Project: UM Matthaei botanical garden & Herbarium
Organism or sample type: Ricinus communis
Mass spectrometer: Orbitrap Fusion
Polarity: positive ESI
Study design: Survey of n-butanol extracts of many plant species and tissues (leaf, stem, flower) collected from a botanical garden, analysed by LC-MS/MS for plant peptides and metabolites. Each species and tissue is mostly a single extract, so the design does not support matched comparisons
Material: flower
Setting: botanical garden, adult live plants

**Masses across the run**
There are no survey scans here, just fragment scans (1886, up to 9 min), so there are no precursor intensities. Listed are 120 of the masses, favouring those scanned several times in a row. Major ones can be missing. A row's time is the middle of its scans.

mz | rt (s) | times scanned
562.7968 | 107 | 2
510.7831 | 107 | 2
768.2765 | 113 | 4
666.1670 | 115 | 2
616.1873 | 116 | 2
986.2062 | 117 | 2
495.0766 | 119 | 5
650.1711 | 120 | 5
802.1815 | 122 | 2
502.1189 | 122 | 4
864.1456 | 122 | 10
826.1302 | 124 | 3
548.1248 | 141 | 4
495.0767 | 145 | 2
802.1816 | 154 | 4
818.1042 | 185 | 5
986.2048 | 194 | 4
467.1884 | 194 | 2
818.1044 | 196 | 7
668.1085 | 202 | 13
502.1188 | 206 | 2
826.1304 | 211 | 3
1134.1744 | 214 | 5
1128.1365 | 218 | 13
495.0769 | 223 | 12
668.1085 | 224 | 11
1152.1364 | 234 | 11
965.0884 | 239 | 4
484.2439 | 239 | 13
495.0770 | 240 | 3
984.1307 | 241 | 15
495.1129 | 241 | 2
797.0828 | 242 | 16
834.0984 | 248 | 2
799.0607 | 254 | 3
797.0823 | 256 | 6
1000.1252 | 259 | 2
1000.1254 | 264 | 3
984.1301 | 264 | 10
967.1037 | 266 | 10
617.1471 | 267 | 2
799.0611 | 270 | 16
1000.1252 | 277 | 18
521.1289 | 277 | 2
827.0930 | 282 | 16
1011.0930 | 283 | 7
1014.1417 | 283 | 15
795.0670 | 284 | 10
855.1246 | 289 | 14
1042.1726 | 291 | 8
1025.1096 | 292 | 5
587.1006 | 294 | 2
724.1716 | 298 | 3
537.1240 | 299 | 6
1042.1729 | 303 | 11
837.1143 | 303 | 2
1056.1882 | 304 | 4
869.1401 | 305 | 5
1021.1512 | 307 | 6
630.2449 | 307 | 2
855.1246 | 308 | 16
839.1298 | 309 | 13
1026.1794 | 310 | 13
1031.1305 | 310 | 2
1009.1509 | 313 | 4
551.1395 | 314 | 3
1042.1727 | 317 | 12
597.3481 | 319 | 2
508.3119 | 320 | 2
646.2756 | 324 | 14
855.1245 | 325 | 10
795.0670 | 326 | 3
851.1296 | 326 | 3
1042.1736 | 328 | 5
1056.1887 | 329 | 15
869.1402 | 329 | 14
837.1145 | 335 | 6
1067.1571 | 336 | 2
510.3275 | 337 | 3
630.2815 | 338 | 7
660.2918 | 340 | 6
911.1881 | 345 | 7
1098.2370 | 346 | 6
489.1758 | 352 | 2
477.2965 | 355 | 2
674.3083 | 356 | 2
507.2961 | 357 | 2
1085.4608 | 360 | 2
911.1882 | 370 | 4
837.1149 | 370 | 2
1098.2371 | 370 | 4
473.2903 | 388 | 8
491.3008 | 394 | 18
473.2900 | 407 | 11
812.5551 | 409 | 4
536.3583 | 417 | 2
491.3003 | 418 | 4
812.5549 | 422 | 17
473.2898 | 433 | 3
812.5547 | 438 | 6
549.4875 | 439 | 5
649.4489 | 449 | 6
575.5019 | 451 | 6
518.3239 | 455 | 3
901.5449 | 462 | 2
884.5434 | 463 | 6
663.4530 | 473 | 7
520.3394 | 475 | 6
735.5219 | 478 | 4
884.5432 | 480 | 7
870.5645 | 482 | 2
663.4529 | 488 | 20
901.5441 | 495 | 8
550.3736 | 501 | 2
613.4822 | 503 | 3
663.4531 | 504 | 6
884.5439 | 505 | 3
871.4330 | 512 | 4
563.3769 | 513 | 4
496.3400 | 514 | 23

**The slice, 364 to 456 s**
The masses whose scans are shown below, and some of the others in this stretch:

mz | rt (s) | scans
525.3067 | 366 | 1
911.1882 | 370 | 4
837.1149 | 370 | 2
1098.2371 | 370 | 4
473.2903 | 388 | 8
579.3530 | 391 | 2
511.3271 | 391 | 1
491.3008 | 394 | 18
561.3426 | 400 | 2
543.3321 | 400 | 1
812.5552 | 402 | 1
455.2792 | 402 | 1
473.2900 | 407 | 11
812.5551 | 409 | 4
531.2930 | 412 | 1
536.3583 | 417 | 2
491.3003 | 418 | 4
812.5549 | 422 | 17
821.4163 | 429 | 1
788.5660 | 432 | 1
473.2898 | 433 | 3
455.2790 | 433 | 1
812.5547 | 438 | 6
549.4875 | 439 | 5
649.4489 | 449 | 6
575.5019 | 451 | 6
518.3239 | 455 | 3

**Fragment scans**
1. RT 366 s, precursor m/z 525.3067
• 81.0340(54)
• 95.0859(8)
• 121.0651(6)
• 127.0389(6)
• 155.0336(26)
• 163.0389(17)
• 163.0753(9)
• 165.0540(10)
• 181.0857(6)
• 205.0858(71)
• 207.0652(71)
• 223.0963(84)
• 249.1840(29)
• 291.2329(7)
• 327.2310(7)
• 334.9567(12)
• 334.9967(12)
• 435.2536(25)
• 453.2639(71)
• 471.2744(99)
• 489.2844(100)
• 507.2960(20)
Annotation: Best ion formula, uncertain: C28H45O9+. Confidence 0.87.
Annotated peaks: 507.2960 C28H43O8+ (H2O lost); 489.2844 C28H41O7+ (2 H2O lost); 471.2744 C28H39O6+ (3 H2O lost); 453.2639 C28H37O5+; 435.2536 C28H35O4+; 327.2310 C22H31O2+ (C6H14O7 lost); 291.2329 C19H31O2+; 249.1840 C16H25O2+; 223.0963 C12H15O4+; 207.0652 C11H11O4+; 205.0858 C12H13O3+; 181.0857 C10H13O3+; 165.0540 C9H9O3+; 163.0753 C10H11O2+; 163.0389 C9H7O3+; 155.0336 C7H7O4+; 121.0651 C8H9O+; 95.0859 C7H11+; 81.0340 C5H5O+

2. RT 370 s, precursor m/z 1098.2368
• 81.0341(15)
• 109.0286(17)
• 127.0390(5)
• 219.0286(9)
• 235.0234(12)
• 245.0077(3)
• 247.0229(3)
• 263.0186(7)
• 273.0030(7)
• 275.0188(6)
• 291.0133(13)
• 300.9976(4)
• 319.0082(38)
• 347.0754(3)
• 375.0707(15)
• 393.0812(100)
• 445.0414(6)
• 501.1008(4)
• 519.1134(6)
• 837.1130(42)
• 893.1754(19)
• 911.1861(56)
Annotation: Best ion formula, uncertain: C49H48NO28+. Confidence 0.53.
Annotated peaks: 911.1861 C42H39O23+ (C7H9NO5 lost); 893.1754 C42H37O22+; 837.1130 C38H29O22+; 519.1134 C24H23O13+; 501.1008 C24H21O12+; 445.0414 C20H13O12+; 393.0812 C18H17O10+; 375.0707 C18H15O9+; 291.0133 C13H7O8+; 275.0188 C13H7O7+; 263.0186 C12H7O7+; 235.0234 C11H7O6+; 219.0286 C11H7O5+; 109.0286 C6H5O2+; 81.0341 C5H5O+

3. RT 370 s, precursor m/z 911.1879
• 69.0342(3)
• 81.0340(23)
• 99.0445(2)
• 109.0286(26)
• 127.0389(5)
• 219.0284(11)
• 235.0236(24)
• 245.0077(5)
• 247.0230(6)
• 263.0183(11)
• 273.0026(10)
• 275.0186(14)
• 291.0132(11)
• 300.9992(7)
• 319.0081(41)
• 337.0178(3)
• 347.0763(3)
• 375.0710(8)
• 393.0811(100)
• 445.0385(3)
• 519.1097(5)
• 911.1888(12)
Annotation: Small ions: 109.0286 C6H5O2+, 81.0340 C5H5O+.

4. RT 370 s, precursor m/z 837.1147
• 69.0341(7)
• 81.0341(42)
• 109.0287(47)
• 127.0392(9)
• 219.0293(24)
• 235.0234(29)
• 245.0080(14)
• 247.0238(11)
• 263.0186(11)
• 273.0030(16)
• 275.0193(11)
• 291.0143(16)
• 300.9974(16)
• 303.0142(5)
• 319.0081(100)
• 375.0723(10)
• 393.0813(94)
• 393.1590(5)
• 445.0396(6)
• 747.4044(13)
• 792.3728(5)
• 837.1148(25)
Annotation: Small ions: 109.0287 C6H5O2+, 81.0341 C5H5O+, 69.0341 C4H5O+.

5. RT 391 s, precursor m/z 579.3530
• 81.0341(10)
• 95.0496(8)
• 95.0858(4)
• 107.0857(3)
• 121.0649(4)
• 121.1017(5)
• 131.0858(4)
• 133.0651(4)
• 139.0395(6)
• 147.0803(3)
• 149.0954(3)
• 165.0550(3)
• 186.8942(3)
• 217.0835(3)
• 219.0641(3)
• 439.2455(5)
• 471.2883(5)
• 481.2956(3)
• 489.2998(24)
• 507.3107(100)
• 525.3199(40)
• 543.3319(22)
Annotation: Ion C32H51O9+, likely [M+H]+ of C32H50O9; structure open. Confidence 0.73.
Annotated peaks: 543.3319 C32H47O7+ (2 H2O lost); 525.3199 C32H45O6+ (3 H2O lost); 507.3107 C32H43O5+; 489.2998 C32H41O4+; 139.0395 C7H7O3+; 133.0651 C9H9O+; 121.1017 C9H13+; 121.0649 C8H9O+; 95.0858 C7H11+; 95.0496 C6H7O+; 81.0341 C5H5O+

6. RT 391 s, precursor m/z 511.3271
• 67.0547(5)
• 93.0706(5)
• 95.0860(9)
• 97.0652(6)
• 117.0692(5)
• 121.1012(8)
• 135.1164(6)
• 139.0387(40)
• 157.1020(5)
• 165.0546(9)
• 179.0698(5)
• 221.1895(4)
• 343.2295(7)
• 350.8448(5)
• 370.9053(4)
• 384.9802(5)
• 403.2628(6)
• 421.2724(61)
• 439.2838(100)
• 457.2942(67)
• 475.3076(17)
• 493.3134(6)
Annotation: Best ion formula, uncertain: C28H47O8+. Confidence 0.64.
Annotated peaks: 493.3134 C28H45O7+ (H2O lost); 475.3076 C28H43O6+ (2 H2O lost); 457.2942 C28H41O5+ (3 H2O lost); 439.2838 C28H39O4+; 421.2724 C28H37O3+; 221.1895 C15H25O+; 179.0698 C10H11O3+; 165.0546 C9H9O3+; 157.1020 C12H13+; 139.0387 C7H7O3+; 135.1164 C10H15+; 121.1012 C9H13+; 117.0692 C9H9+; 97.0652 C6H9O+; 95.0860 C7H11+; 93.0706 C7H9+; 67.0547 C5H7+

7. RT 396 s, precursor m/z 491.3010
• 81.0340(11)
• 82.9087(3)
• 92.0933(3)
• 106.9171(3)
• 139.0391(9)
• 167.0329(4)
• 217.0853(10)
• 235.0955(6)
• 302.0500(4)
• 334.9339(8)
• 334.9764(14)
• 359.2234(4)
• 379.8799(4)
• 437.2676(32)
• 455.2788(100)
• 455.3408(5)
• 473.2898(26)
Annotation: Best ion formula, uncertain: C28H43O7+. Confidence 0.90.
Chance of each structure for C28H42O7 [M+H]+: Macrocarpal J, CC(C)CC(c1c(O)c(C=O)c(O)c(C=O)c1O)C1CCC(C)(O)C2CC(C(C)(C)O)CCC12C: 0.10; Cystochromone D, CC(O)Cc1cc(=O)c2c(CCCCCCC(=O)C(O)CCCCCC(C)(C)O)cc(O)cc2o1: 0.08; Bipolahydroquinone A, CCC(C)C(=O)C(C)c1cc(O)c2c(c1O)OC1(C)CCC3OC(C(C)(C)O)CCC3(C)C1C2O: 0.06; Colletotrichin, C=C1CCC2C(C)(CCC(C)(C)O)C(O)CCC2(C)C1Cc1c(OC)oc(C)c(C(=O)OC)c1=O: 0.04; not listed: 0.72
Annotated peaks: 473.2898 C28H41O6+ (H2O lost); 455.2788 C28H39O5+ (2 H2O lost); 437.2676 C28H37O4+ (3 H2O lost); 359.2234 C22H31O4+ (C6H12O3 lost); 235.0955 C13H15O4+; 217.0853 C13H13O3+; 167.0329 C8H7O4+; 139.0391 C7H7O3+; 81.0340 C5H5O+

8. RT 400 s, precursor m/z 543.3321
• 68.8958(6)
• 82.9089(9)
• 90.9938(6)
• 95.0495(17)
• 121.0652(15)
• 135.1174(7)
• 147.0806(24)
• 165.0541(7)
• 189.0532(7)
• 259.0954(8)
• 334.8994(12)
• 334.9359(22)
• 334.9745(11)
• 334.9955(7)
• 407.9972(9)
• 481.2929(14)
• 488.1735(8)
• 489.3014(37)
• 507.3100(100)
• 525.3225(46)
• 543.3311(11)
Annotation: Best ion formula, uncertain: C32H47O7+. Confidence 0.85.
Annotated peaks: 543.3311 C32H47O7+ precursor; 525.3225 C32H45O6+ (H2O lost); 507.3100 C32H43O5+ (2 H2O lost); 489.3014 C32H41O4+ (3 H2O lost); 481.2929 C30H41O5+ (C2H6O2 lost); 259.0954 C15H15O4+; 165.0541 C9H9O3+; 147.0806 C10H11O+; 135.1174 C10H15+; 121.0652 C8H9O+; 95.0495 C6H7O+

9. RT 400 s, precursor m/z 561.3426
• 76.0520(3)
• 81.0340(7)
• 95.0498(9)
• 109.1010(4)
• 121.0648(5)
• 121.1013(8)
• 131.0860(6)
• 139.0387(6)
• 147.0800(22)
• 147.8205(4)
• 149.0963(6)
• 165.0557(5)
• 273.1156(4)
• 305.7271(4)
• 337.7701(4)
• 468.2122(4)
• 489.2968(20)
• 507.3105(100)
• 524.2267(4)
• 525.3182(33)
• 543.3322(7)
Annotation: Composition C32H49O8+; not identified further. Confidence 0.99.
Annotated peaks: 543.3322 C32H47O7+ (H2O lost); 525.3182 C32H45O6+ (2 H2O lost); 507.3105 C32H43O5+ (3 H2O lost); 149.0963 C10H13O+; 147.0800 C10H11O+; 139.0387 C7H7O3+; 131.0860 C10H11+; 121.1013 C9H13+; 121.0648 C8H9O+; 95.0498 C6H7O+; 81.0340 C5H5O+

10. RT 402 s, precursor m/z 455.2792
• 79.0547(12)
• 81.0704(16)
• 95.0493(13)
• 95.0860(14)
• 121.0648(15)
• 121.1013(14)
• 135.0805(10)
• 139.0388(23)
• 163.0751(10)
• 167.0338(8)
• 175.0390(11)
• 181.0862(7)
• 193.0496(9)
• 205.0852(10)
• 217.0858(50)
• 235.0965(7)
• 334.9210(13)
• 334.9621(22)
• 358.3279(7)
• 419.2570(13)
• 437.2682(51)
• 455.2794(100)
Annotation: Composition C28H39O5+; not identified further. Confidence 1.00.
Annotated peaks: 455.2794 C28H39O5+ precursor; 437.2682 C28H37O4+ (H2O lost); 419.2570 C28H35O3+ (2 H2O lost); 235.0965 C13H15O4+; 217.0858 C13H13O3+; 205.0852 C12H13O3+; 193.0496 C10H9O4+; 181.0862 C10H13O3+; 175.0390 C10H7O3+; 167.0338 C8H7O4+; 163.0751 C10H11O2+; 139.0388 C7H7O3+; 135.0805 C9H11O+; 121.1013 C9H13+; 121.0648 C8H9O+; 95.0860 C7H11+; 95.0493 C6H7O+; 81.0704 C6H9+; 79.0547 C6H7+

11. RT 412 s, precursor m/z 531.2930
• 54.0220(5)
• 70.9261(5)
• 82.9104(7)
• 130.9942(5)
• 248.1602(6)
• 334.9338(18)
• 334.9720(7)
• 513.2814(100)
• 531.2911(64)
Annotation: Best ion formula, uncertain: C28H44NaO8+. Confidence 0.77.
Annotated peaks: 531.2911 C28H44NaO8+ precursor; 513.2814 C28H42NaO7+ (H2O lost); 130.9942 C2H4NaO5+

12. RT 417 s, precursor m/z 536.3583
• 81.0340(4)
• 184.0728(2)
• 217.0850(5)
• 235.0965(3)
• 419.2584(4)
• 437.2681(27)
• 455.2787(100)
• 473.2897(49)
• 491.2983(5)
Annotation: Ion C30H50NO7+, likely [M+NH4]+ of C30H46O7; structure open. Confidence 0.97.
Annotated peaks: 491.2983 C28H43O7+ (C2H7N lost); 473.2897 C28H41O6+; 455.2787 C28H39O5+; 437.2681 C28H37O4+; 419.2584 C28H35O3+; 217.0850 C13H13O3+

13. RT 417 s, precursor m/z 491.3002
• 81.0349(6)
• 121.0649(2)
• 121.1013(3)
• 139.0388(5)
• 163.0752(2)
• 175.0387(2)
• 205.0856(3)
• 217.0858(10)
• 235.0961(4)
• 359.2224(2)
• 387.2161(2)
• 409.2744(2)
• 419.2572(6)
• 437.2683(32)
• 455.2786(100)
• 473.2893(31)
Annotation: Best ion formula, uncertain: C28H43O7+. Confidence 0.90.
Annotated peaks: 473.2893 C28H41O6+ (H2O lost); 455.2786 C28H39O5+ (2 H2O lost); 437.2683 C28H37O4+ (3 H2O lost); 419.2572 C28H35O3+; 235.0961 C13H15O4+; 217.0858 C13H13O3+; 139.0388 C7H7O3+

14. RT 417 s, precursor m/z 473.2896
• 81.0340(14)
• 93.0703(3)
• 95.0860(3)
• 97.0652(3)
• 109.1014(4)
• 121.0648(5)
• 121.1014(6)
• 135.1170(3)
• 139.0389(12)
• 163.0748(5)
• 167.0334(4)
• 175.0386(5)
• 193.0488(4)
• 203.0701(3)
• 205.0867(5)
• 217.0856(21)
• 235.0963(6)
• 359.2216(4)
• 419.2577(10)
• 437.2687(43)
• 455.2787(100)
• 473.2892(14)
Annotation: Composition C28H41O6+; not identified further. Confidence 0.99.
Annotated peaks: 473.2892 C28H41O6+ precursor; 455.2787 C28H39O5+ (H2O lost); 437.2687 C28H37O4+ (2 H2O lost); 419.2577 C28H35O3+ (3 H2O lost); 235.0963 C13H15O4+; 217.0856 C13H13O3+; 205.0867 C12H13O3+; 193.0488 C10H9O4+; 175.0386 C10H7O3+; 163.0748 C10H11O2+; 139.0389 C7H7O3+; 121.1014 C9H13+; 121.0648 C8H9O+; 81.0340 C5H5O+

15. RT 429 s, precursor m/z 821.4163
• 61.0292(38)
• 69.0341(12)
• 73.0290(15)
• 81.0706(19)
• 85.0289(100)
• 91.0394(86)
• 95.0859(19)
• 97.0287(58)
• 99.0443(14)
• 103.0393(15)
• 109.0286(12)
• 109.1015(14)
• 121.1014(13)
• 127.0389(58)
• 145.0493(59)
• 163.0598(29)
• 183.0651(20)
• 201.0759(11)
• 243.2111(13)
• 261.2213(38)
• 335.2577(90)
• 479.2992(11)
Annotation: Best ion formula, uncertain: C39H65O18+. Confidence 0.56.
Annotated peaks: 479.2992 C27H43O7+; 335.2577 C21H35O3+; 261.2213 C18H29O+; 243.2111 C18H27+; 201.0759 C9H13O5+; 183.0651 C9H11O4+; 163.0598 C6H11O5+; 145.0493 C6H9O4+; 121.1014 C9H13+; 109.1015 C8H13+; 109.0286 C6H5O2+; 103.0393 C4H7O3+; 99.0443 C5H7O2+; 97.0287 C5H5O2+; 95.0859 C7H11+; 91.0394 C3H7O3+; 85.0289 C4H5O2+; 81.0706 C6H9+; 73.0290 C3H5O2+; 69.0341 C4H5O+; 61.0292 C2H5O2+

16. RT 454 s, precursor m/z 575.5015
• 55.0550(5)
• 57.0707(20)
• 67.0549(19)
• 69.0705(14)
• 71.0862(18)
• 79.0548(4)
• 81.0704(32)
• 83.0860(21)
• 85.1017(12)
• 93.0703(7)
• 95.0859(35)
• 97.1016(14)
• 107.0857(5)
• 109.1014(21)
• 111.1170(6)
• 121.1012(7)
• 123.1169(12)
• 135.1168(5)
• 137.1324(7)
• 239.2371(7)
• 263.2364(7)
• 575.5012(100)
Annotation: Ion C37H67O4+, likely [M+H-H2O]+ of C37H68O5; structure open. Confidence 0.75.
Annotated peaks: 575.5012 C37H67O4+ precursor; 263.2364 C18H31O+; 239.2371 C16H31O+; 137.1324 C10H17+; 135.1168 C10H15+; 123.1169 C9H15+; 121.1012 C9H13+; 111.1170 C8H15+; 109.1014 C8H13+; 107.0857 C8H11+; 97.1016 C7H13+; 95.0859 C7H11+; 93.0703 C7H9+; 85.1017 C6H13+; 83.0860 C6H11+; 81.0704 C6H9+; 79.0548 C6H7+; 71.0862 C5H11+; 69.0705 C5H9+; 67.0549 C5H7+; 57.0707 C4H9+; 55.0550 C4H7+

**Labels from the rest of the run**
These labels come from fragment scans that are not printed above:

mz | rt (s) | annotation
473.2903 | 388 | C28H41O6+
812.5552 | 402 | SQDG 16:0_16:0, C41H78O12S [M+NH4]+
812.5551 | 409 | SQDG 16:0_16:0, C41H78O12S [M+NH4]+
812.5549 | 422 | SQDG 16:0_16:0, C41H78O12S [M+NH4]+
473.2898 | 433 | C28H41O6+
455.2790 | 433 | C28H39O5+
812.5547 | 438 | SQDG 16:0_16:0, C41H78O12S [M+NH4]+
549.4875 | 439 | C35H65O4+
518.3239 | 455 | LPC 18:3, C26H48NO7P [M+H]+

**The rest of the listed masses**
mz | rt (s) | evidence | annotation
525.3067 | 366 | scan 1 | tentatively C28H45O9+
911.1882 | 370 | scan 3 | unlabelled
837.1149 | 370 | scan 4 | unlabelled
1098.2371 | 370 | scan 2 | tentatively C49H48NO28+
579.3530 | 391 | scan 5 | probably C32H50O9 [M+H]+
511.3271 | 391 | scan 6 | tentatively C28H47O8+
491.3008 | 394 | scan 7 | tentatively C28H43O7+
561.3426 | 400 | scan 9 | C32H49O8+
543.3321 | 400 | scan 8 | tentatively C32H47O7+
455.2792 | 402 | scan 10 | C28H39O5+
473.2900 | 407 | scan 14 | C28H41O6+
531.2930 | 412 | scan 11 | tentatively C28H44NaO8+
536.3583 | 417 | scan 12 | probably C30H46O7 [M+NH4]+
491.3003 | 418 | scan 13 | tentatively C28H43O7+
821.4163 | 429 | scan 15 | tentatively C39H65O18+
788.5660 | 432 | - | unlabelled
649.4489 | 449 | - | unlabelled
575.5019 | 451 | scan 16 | probably C37H68O5 [M+H-H2O]+